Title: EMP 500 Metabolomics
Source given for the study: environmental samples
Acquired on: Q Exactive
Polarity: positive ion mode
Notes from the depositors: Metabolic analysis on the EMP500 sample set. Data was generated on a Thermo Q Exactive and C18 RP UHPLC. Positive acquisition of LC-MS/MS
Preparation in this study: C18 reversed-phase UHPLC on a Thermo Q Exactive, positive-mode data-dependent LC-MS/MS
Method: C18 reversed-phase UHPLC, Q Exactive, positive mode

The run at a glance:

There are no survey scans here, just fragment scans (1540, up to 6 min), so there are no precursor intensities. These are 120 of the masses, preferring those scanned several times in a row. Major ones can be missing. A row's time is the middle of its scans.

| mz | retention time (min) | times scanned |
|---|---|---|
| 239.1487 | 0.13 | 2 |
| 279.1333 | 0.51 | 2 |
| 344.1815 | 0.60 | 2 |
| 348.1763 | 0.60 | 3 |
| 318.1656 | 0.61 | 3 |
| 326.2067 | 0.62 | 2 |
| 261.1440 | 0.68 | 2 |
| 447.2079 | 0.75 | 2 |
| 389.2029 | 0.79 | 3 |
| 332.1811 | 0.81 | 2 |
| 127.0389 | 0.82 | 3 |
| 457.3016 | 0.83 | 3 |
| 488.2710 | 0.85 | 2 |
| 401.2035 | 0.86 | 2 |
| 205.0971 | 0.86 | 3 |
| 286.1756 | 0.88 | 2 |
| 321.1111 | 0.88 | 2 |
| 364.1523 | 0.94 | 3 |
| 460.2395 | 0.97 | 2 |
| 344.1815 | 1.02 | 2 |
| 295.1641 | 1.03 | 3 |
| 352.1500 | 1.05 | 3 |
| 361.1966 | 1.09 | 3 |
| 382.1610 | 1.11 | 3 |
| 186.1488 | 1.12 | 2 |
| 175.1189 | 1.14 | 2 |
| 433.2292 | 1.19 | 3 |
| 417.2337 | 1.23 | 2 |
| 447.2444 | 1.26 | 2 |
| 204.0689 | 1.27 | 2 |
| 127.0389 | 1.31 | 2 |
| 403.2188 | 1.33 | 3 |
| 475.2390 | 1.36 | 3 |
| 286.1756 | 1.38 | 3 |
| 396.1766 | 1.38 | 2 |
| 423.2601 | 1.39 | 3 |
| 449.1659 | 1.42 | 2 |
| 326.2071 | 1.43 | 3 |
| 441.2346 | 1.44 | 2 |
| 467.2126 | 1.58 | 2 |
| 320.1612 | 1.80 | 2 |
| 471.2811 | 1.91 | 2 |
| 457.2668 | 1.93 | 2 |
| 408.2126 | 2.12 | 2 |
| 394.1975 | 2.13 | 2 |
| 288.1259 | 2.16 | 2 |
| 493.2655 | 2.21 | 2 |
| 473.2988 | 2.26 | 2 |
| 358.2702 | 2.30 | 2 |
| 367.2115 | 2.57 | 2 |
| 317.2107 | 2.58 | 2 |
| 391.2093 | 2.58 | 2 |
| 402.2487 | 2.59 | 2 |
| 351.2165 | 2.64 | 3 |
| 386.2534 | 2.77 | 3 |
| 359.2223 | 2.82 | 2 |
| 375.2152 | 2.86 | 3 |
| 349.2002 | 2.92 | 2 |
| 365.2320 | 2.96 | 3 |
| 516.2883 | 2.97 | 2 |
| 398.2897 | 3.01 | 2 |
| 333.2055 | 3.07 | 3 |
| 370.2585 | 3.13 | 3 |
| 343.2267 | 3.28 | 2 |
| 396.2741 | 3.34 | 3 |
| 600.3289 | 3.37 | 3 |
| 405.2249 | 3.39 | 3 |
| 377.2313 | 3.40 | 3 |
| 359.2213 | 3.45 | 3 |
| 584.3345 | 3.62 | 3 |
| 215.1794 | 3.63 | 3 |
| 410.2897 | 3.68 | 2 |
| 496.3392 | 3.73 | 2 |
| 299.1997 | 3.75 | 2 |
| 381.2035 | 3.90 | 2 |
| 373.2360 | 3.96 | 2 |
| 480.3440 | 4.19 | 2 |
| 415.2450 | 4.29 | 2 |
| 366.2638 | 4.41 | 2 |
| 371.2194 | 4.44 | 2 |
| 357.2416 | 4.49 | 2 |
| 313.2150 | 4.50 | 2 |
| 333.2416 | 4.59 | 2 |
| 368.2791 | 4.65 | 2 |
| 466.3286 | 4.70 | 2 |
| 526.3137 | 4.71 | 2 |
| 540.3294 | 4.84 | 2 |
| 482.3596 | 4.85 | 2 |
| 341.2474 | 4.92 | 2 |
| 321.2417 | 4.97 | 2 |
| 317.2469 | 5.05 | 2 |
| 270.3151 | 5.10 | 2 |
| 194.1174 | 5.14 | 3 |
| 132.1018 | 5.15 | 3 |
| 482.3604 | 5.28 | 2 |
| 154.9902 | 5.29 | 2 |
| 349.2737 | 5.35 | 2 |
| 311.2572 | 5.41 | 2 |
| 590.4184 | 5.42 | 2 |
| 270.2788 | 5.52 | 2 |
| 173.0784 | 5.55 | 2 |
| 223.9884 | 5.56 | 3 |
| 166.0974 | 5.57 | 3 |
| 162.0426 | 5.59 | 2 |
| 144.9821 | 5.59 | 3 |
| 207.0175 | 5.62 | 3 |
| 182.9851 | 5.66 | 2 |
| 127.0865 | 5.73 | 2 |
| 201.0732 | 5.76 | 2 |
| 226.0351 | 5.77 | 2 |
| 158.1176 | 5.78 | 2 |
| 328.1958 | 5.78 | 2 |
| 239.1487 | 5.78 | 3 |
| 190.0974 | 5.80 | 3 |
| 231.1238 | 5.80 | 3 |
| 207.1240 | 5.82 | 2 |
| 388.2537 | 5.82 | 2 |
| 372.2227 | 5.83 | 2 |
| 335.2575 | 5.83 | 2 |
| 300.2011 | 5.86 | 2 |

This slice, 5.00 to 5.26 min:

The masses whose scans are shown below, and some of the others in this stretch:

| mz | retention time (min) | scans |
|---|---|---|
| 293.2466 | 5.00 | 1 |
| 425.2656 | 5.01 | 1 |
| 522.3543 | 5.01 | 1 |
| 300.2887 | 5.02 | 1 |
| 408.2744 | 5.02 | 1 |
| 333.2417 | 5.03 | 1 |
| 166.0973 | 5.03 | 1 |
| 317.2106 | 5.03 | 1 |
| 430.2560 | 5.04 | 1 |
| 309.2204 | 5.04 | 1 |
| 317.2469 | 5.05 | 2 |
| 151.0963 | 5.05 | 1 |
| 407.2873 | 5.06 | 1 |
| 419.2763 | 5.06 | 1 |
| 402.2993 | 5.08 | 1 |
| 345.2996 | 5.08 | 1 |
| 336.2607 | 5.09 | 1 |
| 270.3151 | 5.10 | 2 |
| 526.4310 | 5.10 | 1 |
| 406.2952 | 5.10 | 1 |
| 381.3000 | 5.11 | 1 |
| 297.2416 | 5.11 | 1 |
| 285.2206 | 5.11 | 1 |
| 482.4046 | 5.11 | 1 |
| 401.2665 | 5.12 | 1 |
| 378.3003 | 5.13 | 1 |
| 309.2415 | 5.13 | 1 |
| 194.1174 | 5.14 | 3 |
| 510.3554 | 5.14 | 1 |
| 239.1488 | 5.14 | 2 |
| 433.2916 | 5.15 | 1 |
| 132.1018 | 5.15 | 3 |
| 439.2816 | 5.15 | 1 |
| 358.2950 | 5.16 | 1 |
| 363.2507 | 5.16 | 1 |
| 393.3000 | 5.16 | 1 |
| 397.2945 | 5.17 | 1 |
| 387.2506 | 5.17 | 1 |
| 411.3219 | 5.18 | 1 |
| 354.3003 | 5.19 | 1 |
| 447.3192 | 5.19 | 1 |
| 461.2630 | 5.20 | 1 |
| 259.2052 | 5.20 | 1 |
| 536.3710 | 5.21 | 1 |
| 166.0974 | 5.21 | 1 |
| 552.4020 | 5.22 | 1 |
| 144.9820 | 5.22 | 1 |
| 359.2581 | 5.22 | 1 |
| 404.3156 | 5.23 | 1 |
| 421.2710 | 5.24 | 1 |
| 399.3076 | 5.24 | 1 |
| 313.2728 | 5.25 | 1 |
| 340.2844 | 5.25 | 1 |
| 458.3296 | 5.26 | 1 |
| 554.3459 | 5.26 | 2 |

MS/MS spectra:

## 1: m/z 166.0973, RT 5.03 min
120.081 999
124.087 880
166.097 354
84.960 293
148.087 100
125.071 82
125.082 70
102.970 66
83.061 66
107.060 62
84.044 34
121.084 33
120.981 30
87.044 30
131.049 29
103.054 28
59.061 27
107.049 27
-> Ion C8H12N3O+, likely [M+H]+ of C8H11N3O; structure open.

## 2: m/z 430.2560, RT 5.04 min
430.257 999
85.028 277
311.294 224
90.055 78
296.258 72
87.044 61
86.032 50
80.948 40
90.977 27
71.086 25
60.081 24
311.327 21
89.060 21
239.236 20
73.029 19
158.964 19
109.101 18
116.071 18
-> Best ion formula, uncertain: C23H37NNaO5+. This ion alone may not settle the call.
Assigned peaks: 60.081 C3H10N+ | 71.086 C5H11+ | 73.029 C3H5O2+ | 85.028 C4H5O2+ | 87.044 C4H7O2+ | 90.055 C3H8NO2+ | 109.101 C8H13+ | 116.071 C5H10NO2+ | 239.236 C16H31O+ | 296.258 C18H34NO2+ | 430.257 C23H37NNaO5+ (precursor)

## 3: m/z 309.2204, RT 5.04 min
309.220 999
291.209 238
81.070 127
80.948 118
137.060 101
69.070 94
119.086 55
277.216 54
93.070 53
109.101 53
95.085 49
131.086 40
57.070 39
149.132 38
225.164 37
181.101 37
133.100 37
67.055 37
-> Low-mass fragments fit 149.132 C11H17+, 133.100 C10H13+, 131.086 C10H11+, 119.086 C9H11+, 109.101 C8H13+, 95.085 C7H11+, 93.070 C7H9+, 81.070 C6H9+, 69.070 C5H9+, 67.055 C5H7+, 57.070 C4H9+. No formula scored well. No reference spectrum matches.

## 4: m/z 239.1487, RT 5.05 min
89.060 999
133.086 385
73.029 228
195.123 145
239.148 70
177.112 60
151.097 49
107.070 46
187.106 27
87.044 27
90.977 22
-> Likely pentaethylene glycol, OCCOCCOCCOCCOCCO (C10H22O6, [M+H]+). Likely class: Organooxygen compounds.
Assigned peaks: 73.029 C3H5O2+ | 89.060 C4H9O2+ (piece *CCOCCO) | 107.070 C4H11O3+ (piece *OCCOCCO) | 133.086 C6H13O3+ (piece *CCOCCOCCO) | 151.097 C6H15O4+ (piece *OCCOCCOCCO) | 177.112 C8H17O4+ (piece *CCOCCOCCOCCO) | 195.123 C8H19O5+ (loss of C2H4O) | 239.148 C10H23O6+ (precursor)
Ranked candidates for C10H22O6 [M+H]+: pentaethylene glycol, OCCOCCOCCOCCOCCO: 0.87 | not listed: 0.13

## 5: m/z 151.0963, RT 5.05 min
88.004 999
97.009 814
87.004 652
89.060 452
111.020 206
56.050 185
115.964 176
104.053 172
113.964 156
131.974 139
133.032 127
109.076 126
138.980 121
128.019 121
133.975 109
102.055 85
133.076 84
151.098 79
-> Best ion formula, uncertain: C6H15O4+. Some main peaks are unassigned, so the spectrum may be mixed.

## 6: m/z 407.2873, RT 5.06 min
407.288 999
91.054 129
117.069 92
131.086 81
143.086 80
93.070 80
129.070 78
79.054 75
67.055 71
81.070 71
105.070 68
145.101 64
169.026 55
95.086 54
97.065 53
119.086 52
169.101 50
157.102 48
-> Low-mass fragments fit 169.101 C13H13+, 157.102 C12H13+, 145.101 C11H13+, 143.086 C11H11+, 131.086 C10H11+, 129.070 C10H9+, 119.086 C9H11+, 117.069 C9H9+, 105.070 C8H9+, 97.065 C6H9O+, 95.086 C7H11+, 93.070 C7H9+, 91.054 C7H7+, 81.070 C6H9+, 79.054 C6H7+, 67.055 C5H7+. No formula scored well. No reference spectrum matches.

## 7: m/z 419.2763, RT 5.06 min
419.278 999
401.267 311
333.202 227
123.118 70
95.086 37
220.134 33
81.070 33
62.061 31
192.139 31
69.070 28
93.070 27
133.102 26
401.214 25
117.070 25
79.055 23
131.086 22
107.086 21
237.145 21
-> Neutral losses: H2O to 401.267. Low-mass fragments fit 133.102 C10H13+, 131.086 C10H11+, 123.118 C9H15+, 117.070 C9H9+, 107.086 C8H11+, 95.086 C7H11+, 93.070 C7H9+, 81.070 C6H9+, 79.055 C6H7+, 69.070 C5H9+, 62.061 C2H8NO+. No formula scored well. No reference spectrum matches.

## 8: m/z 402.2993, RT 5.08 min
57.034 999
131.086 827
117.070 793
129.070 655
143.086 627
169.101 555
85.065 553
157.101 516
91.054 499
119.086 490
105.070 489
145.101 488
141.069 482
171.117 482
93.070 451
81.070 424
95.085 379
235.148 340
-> Level 3: related to FA 22:6 amide of glycine, with +CH4 (+16.0313 Da). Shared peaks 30, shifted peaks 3. So [M+H]+ of C25H39NO3. The formula is firmer than the structure.
Assigned peaks: 81.070 C6H9+ | 91.054 C7H7+ | 93.070 C7H9+ | 95.085 C7H11+ | 105.070 C8H9+ | 117.070 C9H9+ | 119.086 C9H11+ | 129.070 C10H9+ | 131.086 C10H11+ | 141.069 C11H9+ | 143.086 C11H11+ | 145.101 C11H13+ | 157.101 C12H13+ | 169.101 C13H13+ | 171.117 C13H15+

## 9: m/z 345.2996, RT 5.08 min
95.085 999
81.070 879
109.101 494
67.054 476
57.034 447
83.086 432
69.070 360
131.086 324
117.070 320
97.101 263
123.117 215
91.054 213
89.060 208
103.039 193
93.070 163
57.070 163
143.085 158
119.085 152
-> Ion C20H41O4+, likely [M+H]+ of C20H40O4; structure open. Likely class: Glycerolipids.
Assigned peaks: 57.034 C3H5O+ | 57.070 C4H9+ | 67.054 C5H7+ | 69.070 C5H9+ | 81.070 C6H9+ | 83.086 C6H11+ | 91.054 C7H7+ | 93.070 C7H9+ | 95.085 C7H11+ | 97.101 C7H13+ | 103.039 C4H7O3+ | 109.101 C8H13+ | 117.070 C9H9+ | 119.085 C9H11+ | 123.117 C9H15+ | 131.086 C10H11+
Ranked candidates for C20H40O4 [M+H]+: 3-[(Z)-2-methoxyhexadec-4-enoxy]propane-1,2-diol, CCCCCCCCCCCC=CCC(COCC(O)CO)OC: 0.24 | not listed: 0.76

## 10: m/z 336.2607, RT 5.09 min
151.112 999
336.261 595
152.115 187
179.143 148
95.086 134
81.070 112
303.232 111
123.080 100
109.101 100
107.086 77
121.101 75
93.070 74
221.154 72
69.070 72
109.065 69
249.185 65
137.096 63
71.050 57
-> Best ion formula, uncertain: C21H35O3+. The selected precursor is its M+1 isotope peak.

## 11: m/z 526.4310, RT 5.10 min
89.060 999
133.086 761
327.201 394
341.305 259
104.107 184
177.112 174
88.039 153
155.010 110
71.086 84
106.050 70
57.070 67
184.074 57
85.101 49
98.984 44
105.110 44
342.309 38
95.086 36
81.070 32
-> Ion C27H60NO8+, likely [M+NH4]+ of C27H56O8; structure open.
Assigned peaks: 57.070 C4H9+ | 71.086 C5H11+ | 85.101 C6H13+ | 327.201 C14H31O8+
Ranked candidates for C27H56O8 [M+NH4]+: CCCCCCCCCCCCCOCCOCCOCCOCCOCCOCCOCCO: 0.22 | CCCCCCCCCCCC(C)OCCOCCOCCOCCOCCOCCOCCO (in silico): 0.06 | CC(C)CCCCCCCCCCOCCOCCOCCOCCOCCOCCOCCO: 0.04 | not listed: 0.68

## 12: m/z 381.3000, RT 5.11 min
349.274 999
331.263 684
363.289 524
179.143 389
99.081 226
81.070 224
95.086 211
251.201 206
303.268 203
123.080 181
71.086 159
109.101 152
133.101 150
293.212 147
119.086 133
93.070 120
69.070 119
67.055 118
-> The ion is C23H41O4+.
Assigned peaks: 67.055 C5H7+ | 69.070 C5H9+ | 71.086 C5H11+ | 81.070 C6H9+ | 93.070 C7H9+ | 95.086 C7H11+ | 99.081 C6H11O+ | 109.101 C8H13+ | 119.086 C9H11+ | 123.080 C8H11O+ | 133.101 C10H13+ | 179.143 C12H19O+ | 251.201 C16H27O2+ | 293.212 C18H29O3+ (loss of C5H12O) | 303.268 C21H35O+ (loss of C2H6O3) | 331.263 C22H35O2+ | 349.274 C22H37O3+ (loss of CH4O) | 363.289 C23H39O3+ (loss of H2O)

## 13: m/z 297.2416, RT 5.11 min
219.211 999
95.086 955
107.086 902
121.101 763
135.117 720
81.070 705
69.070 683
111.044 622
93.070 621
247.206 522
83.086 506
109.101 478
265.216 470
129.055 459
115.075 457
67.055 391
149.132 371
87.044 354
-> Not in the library, but it fragments like FA 18:1 offset by +13.9793 = +O -H2. 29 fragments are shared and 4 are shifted. So [M+H]+ of C18H32O3. Suggests CH2 oxidized to a carbonyl. The scaffold is a hypothesis.
Assigned peaks: 67.055 C5H7+ | 69.070 C5H9+ | 81.070 C6H9+ | 83.086 C6H11+ | 93.070 C7H9+ | 95.086 C7H11+ | 107.086 C8H11+ | 109.101 C8H13+ | 111.044 C6H7O2+ | 121.101 C9H13+ | 135.117 C10H15+ | 149.132 C11H17+ | 219.211 C16H27+ (loss of C2H6O3) | 247.206 C17H27O+ | 265.216 C17H29O2+ (loss of CH4O)

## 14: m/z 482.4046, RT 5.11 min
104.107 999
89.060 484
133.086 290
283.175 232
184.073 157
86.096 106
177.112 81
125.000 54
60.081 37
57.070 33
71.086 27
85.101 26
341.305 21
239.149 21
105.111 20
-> Best ion formula, uncertain: C25H56NO7+.
Assigned peaks: 283.175 C12H27O7+

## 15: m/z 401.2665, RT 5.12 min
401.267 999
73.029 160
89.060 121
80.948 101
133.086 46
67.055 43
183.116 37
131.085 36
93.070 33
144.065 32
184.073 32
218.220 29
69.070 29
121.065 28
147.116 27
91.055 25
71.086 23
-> Best ion formula, uncertain: C25H37O4+. A better scan would help confirm this.
Assigned peaks: 67.055 C5H7+ | 69.070 C5H9+ | 71.086 C5H11+ | 73.029 C3H5O2+ | 91.055 C7H7+ | 93.070 C7H9+ | 121.065 C8H9O+ | 131.085 C10H11+ | 147.116 C11H15+ | 183.116 C14H15+ | 401.267 C25H37O4+ (precursor)

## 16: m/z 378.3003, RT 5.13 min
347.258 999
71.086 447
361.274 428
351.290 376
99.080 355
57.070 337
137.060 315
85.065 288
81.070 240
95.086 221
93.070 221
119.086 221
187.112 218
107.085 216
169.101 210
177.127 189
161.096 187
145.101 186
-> The ion is C23H40NO3+. A better scan would help confirm this.
Assigned peaks: 57.070 C4H9+ | 71.086 C5H11+ | 81.070 C6H9+ | 85.065 C5H9O+ | 93.070 C7H9+ | 95.086 C7H11+ | 99.080 C6H11O+ | 107.085 C8H11+ | 119.086 C9H11+ | 137.060 C8H9O2+ | 145.101 C11H13+ | 161.096 C11H13O+ | 169.101 C13H13+ | 177.127 C12H17O+ | 187.112 C13H15O+ | 347.258 C22H35O3+ (loss of CH5N) | 351.290 C22H39O3+ (loss of HCN) | 361.274 C23H37O3+ (loss of NH3)

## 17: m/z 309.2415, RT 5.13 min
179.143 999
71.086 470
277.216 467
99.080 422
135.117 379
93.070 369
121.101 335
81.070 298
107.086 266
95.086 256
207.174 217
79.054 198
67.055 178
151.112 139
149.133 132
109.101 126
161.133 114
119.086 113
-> A weak lead: FA 18:3;O methyl ester, C19H32O3, [M+H]+.
Assigned peaks: 67.055 C5H7+ | 71.086 C5H11+ | 79.054 C6H7+ | 81.070 C6H9+ | 93.070 C7H9+ | 95.086 C7H11+ | 99.080 C6H11O+ | 107.086 C8H11+ | 109.101 C8H13+ | 119.086 C9H11+ | 121.101 C9H13+ | 135.117 C10H15+ | 149.133 C11H17+ | 151.112 C10H15O+ | 161.133 C12H17+ | 179.143 C12H19O+ | 207.174 C14H23O+ | 277.216 C18H29O2+ (loss of CH4O)

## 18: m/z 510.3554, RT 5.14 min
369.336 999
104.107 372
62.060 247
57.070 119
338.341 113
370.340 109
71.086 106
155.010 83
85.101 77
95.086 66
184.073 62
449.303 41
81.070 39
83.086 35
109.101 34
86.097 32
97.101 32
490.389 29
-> The ion is C25H53NO7P+. Likely class: Glycerophospholipids.
Assigned peaks: 57.070 C4H9+ | 62.060 C2H8NO+ | 71.086 C5H11+ | 85.101 C6H13+ | 95.086 C7H11+ | 104.107 C5H14NO+ | 155.010 C3H8O5P+ | 184.073 C5H15NO4P+ | 338.341 C22H44NO+ | 369.336 C23H45O3+ | 449.303 C23H46O6P+ (loss of C2H7NO)

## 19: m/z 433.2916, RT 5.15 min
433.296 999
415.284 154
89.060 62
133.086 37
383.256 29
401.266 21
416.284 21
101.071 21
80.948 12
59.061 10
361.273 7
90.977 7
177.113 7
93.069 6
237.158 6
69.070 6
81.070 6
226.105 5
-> Neutral losses: CH4O to 401.266. Low-mass fragments fit 101.071 C4H9N2O+, 89.060 C4H9O2+, 59.061 C2H7N2+. Candidate ion formulas, none certain: C24H42NaO5+ 0.32. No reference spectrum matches.

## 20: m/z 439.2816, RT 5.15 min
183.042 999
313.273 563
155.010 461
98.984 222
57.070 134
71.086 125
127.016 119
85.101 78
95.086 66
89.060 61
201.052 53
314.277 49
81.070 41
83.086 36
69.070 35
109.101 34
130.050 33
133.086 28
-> Tentatively CCCCCCCCCCCCCCCC(=O)OCC(O)COP(=O)(O)OCC or a related isomer (C21H43O7P, [M+H]+). Likely class: Glycerophospholipids.
Assigned peaks: 57.070 C4H9+ | 71.086 C5H11+ | 81.070 C6H9+ | 85.101 C6H13+ | 89.060 C4H9O2+ | 95.086 C7H11+ | 98.984 H4O4P+ | 127.016 C2H8O4P+ | 155.010 C3H8O5P+ | 183.042 C5H12O5P+ | 201.052 C5H14O6P+ | 313.273 C19H37O3+

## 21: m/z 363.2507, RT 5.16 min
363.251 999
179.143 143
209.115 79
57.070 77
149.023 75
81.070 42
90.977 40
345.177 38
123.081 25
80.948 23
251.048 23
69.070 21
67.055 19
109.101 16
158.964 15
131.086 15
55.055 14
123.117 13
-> Best ion formula, uncertain: C20H36NaO4+. This ion alone may not settle the call.
Assigned peaks: 55.055 C4H7+ | 57.070 C4H9+ | 67.055 C5H7+ | 69.070 C5H9+ | 81.070 C6H9+ | 109.101 C8H13+ | 123.081 C8H11O+ | 123.117 C9H15+ | 131.086 C10H11+ | 179.143 C12H19O+ | 209.115 C10H18NaO3+ | 363.251 C20H36NaO4+ (precursor)

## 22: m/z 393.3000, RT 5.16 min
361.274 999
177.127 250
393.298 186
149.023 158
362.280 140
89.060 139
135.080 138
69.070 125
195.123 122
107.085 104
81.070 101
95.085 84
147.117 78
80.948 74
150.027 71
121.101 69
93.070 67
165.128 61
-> Neutral losses: CH4O to 361.274. Candidate ion formulas, none certain: C24H41O4+ 0.75. Under C24H41O4+: fragments: 361.274 C23H37O3+, 177.127 C12H17O+, 165.128 C11H17O+, 149.023 C8H5O3+, 147.117 C11H15+, 135.080 C9H11O+, 121.101 C9H13+, 107.085 C8H11+, 95.085 C7H11+, 93.070 C7H9+, 81.070 C6H9+, 69.070 C5H9+. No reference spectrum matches.

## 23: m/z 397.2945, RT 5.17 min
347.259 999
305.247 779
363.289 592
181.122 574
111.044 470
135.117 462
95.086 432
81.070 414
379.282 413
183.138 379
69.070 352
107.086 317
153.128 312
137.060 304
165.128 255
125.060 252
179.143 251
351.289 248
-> The ion is C23H41O5+.
Assigned peaks: 69.070 C5H9+ | 81.070 C6H9+ | 95.086 C7H11+ | 107.086 C8H11+ | 111.044 C6H7O2+ | 125.060 C7H9O2+ | 135.117 C10H15+ | 137.060 C8H9O2+ | 153.128 C10H17O+ | 165.128 C11H17O+ | 179.143 C12H19O+ | 181.122 C11H17O2+ | 183.138 C11H19O2+ | 305.247 C20H33O2+ (loss of C3H8O3) | 347.259 C22H35O3+ | 351.289 C22H39O3+ (loss of CH2O2)

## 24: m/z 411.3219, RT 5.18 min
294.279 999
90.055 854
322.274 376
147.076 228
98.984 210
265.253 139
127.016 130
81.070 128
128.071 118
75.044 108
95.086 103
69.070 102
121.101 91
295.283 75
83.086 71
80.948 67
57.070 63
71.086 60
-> Ion C23H43N2O4+, likely [M+H]+ of C23H42N2O4; structure open. Likely class: Carboxylic acids and derivatives.
Assigned peaks: 57.070 C4H9+ | 69.070 C5H9+ | 71.086 C5H11+ | 75.044 C3H7O2+ | 81.070 C6H9+ | 83.086 C6H11+ | 90.055 C3H8NO2+ | 95.086 C7H11+ | 121.101 C9H13+ | 128.071 C6H10NO2+ | 147.076 C5H11N2O3+ | 265.253 C18H33O+ | 294.279 C19H36NO+ | 322.274 C20H36NO2+ (loss of C3H7NO2)

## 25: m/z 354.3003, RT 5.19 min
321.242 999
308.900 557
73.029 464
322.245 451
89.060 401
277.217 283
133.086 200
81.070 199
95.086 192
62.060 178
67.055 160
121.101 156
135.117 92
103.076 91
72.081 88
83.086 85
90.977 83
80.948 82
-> Best ion formula, uncertain: C21H40NO3+.
Assigned peaks: 62.060 C2H8NO+ | 67.055 C5H7+ | 72.081 C4H10N+ | 73.029 C3H5O2+ | 81.070 C6H9+ | 83.086 C6H11+ | 95.086 C7H11+ | 103.076 C5H11O2+ | 121.101 C9H13+ | 135.117 C10H15+ | 277.217 C18H29O2+

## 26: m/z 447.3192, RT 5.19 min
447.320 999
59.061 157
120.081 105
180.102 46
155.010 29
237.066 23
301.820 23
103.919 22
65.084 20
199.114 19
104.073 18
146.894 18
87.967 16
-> Low-mass fragments fit 120.081 C8H10N+, 59.061 C2H7N2+. No formula scored well. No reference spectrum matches.

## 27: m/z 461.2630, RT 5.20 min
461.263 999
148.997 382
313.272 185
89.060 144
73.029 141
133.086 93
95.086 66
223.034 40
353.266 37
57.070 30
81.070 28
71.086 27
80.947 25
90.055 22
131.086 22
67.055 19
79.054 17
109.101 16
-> Appears at about the same time as scan 20, and the two masses fit one molecule, C21H43O7P, as [M+H]+ there and [M+Na]+ here. That would make the ion C21H43NaO7P+.
Assigned peaks: 57.070 C4H9+ | 67.055 C5H7+ | 71.086 C5H11+ | 73.029 C3H5O2+ | 79.054 C6H7+ | 81.070 C6H9+ | 89.060 C4H9O2+ | 95.086 C7H11+ | 109.101 C8H13+ | 131.086 C10H11+ | 133.086 C6H13O3+ | 148.997 C2H7NaO4P+ | 223.034 C5H13NaO6P+ | 313.272 C19H37O3+ | 353.266 C19H38NaO4+ | 461.263 C21H43NaO7P+ (precursor)
Ranked candidates for C21H43O7P [M+Na]+: CCCCCCCCCCCCCCCC(=O)OCC(O)COP(=O)(OC)OC: 0.54 | CCCCCCCCCCCCCCCC(=O)OCC(O)COP(=O)(O)OCC: 0.22 | not listed: 0.24

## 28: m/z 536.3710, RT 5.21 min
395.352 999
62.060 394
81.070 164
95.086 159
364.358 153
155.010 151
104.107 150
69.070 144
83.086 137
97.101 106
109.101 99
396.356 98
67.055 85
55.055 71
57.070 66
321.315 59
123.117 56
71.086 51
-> Lipid: LPE 22:1 (C27H54NO7P, [M+H]+).
Assigned peaks: 55.055 C4H7+ | 57.070 C4H9+ | 62.060 C2H8NO+ | 67.055 C5H7+ | 69.070 C5H9+ | 71.086 C5H11+ | 81.070 C6H9+ | 83.086 C6H11+ | 95.086 C7H11+ | 97.101 C7H13+ | 109.101 C8H13+ | 123.117 C9H15+ | 155.010 C3H8O5P+ | 321.315 C22H41O+ | 364.358 C24H46NO+ | 395.352 C25H47O3+

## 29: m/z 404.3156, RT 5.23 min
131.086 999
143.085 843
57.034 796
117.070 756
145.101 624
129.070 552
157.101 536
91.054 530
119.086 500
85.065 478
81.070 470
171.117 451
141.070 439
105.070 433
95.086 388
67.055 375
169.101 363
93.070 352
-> The ion is C25H42NO3+.
Assigned peaks: 57.034 C3H5O+ | 67.055 C5H7+ | 81.070 C6H9+ | 85.065 C5H9O+ | 91.054 C7H7+ | 93.070 C7H9+ | 95.086 C7H11+ | 105.070 C8H9+ | 117.070 C9H9+ | 119.086 C9H11+ | 129.070 C10H9+ | 131.086 C10H11+ | 141.070 C11H9+ | 143.085 C11H11+ | 145.101 C11H13+ | 157.101 C12H13+ | 169.101 C13H13+ | 171.117 C13H15+

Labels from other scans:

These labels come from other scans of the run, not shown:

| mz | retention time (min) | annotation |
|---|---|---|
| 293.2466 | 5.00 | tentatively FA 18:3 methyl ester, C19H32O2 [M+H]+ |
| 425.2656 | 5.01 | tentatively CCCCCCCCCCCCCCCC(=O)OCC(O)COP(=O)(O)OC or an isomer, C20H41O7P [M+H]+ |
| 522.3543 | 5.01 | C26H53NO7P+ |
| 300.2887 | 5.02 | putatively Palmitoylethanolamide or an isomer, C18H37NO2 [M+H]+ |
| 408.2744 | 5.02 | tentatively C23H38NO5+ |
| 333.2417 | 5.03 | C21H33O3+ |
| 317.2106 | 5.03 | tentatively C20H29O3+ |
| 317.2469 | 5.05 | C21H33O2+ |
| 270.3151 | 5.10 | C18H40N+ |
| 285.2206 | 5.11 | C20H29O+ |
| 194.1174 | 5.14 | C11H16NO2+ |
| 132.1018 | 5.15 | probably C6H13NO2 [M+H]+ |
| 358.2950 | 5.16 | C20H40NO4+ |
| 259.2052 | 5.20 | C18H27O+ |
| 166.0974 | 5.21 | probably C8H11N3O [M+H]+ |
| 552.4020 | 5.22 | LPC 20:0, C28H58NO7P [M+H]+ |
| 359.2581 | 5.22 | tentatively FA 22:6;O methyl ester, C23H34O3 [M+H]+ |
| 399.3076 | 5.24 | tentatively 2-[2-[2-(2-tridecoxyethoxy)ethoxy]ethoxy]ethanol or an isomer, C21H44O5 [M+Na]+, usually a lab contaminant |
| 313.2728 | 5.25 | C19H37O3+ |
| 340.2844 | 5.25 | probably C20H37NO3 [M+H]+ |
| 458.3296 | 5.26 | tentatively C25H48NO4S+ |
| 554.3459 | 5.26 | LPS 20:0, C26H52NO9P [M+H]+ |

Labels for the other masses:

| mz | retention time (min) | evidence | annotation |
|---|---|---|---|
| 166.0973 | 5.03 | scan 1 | probably C8H11N3O [M+H]+ |
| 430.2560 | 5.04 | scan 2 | tentatively C23H37NNaO5+ |
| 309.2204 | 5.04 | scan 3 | unlabelled |
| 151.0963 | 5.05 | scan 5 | tentatively C6H15O4+ (the spectrum may be mixed) |
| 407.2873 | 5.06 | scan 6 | unlabelled |
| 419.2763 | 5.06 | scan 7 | unlabelled |
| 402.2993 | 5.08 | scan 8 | probably C25H39NO3 [M+H]+ |
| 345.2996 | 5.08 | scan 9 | probably C20H40O4 [M+H]+ |
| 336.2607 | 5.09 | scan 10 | perhaps an isotope peak of C21H35O3+ |
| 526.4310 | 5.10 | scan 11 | probably C27H56O8 [M+NH4]+ |
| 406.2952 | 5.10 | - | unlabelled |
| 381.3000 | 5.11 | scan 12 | C23H41O4+ |
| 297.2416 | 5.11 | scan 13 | probably C18H32O3 [M+H]+ |
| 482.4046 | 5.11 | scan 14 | tentatively C25H56NO7+ |
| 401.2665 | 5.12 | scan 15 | tentatively C25H37O4+ |
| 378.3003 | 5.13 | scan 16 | probably C23H40NO3+ |
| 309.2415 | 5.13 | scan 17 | tentatively FA 18:3;O methyl ester, C19H32O3 [M+H]+ |
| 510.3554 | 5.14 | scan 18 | C25H53NO7P+ |
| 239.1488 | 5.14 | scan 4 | likely pentaethylene glycol, C10H22O6 [M+H]+, usually a lab contaminant |
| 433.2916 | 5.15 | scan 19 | unlabelled |
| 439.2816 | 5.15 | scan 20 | tentatively CCCCCCCCCCCCCCCC(=O)OCC(O)COP(=O)(O)OCC or an isomer, C21H43O7P [M+H]+ |
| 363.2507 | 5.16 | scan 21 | tentatively C20H36NaO4+ |
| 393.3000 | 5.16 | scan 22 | unlabelled |
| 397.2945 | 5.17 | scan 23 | C23H41O5+ |
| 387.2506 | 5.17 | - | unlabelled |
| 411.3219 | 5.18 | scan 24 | probably C23H42N2O4 [M+H]+ |
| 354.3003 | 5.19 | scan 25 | tentatively C21H40NO3+ |
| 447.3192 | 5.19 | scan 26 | unlabelled |
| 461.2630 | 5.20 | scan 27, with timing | probably [M+Na]+ of the molecule that gives 439.2816 (tentatively CCCCCCCCCCCCCCCC(=O)OCC(O)COP(=O)(O)OCC or an isomer) |
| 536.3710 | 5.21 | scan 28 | LPE 22:1, C27H54NO7P [M+H]+ |
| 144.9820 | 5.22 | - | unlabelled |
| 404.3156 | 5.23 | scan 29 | C25H42NO3+ |
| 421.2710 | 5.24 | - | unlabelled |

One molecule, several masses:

- At 5.15 min, 2 masses probably come from one molecule, tentatively CCCCCCCCCCCCCCCC(=O)OCC(O)COP(=O)(O)OCC or an isomer (C21H43O7P): 439.2816 [M+H]+ and 461.2630 [M+Na]+.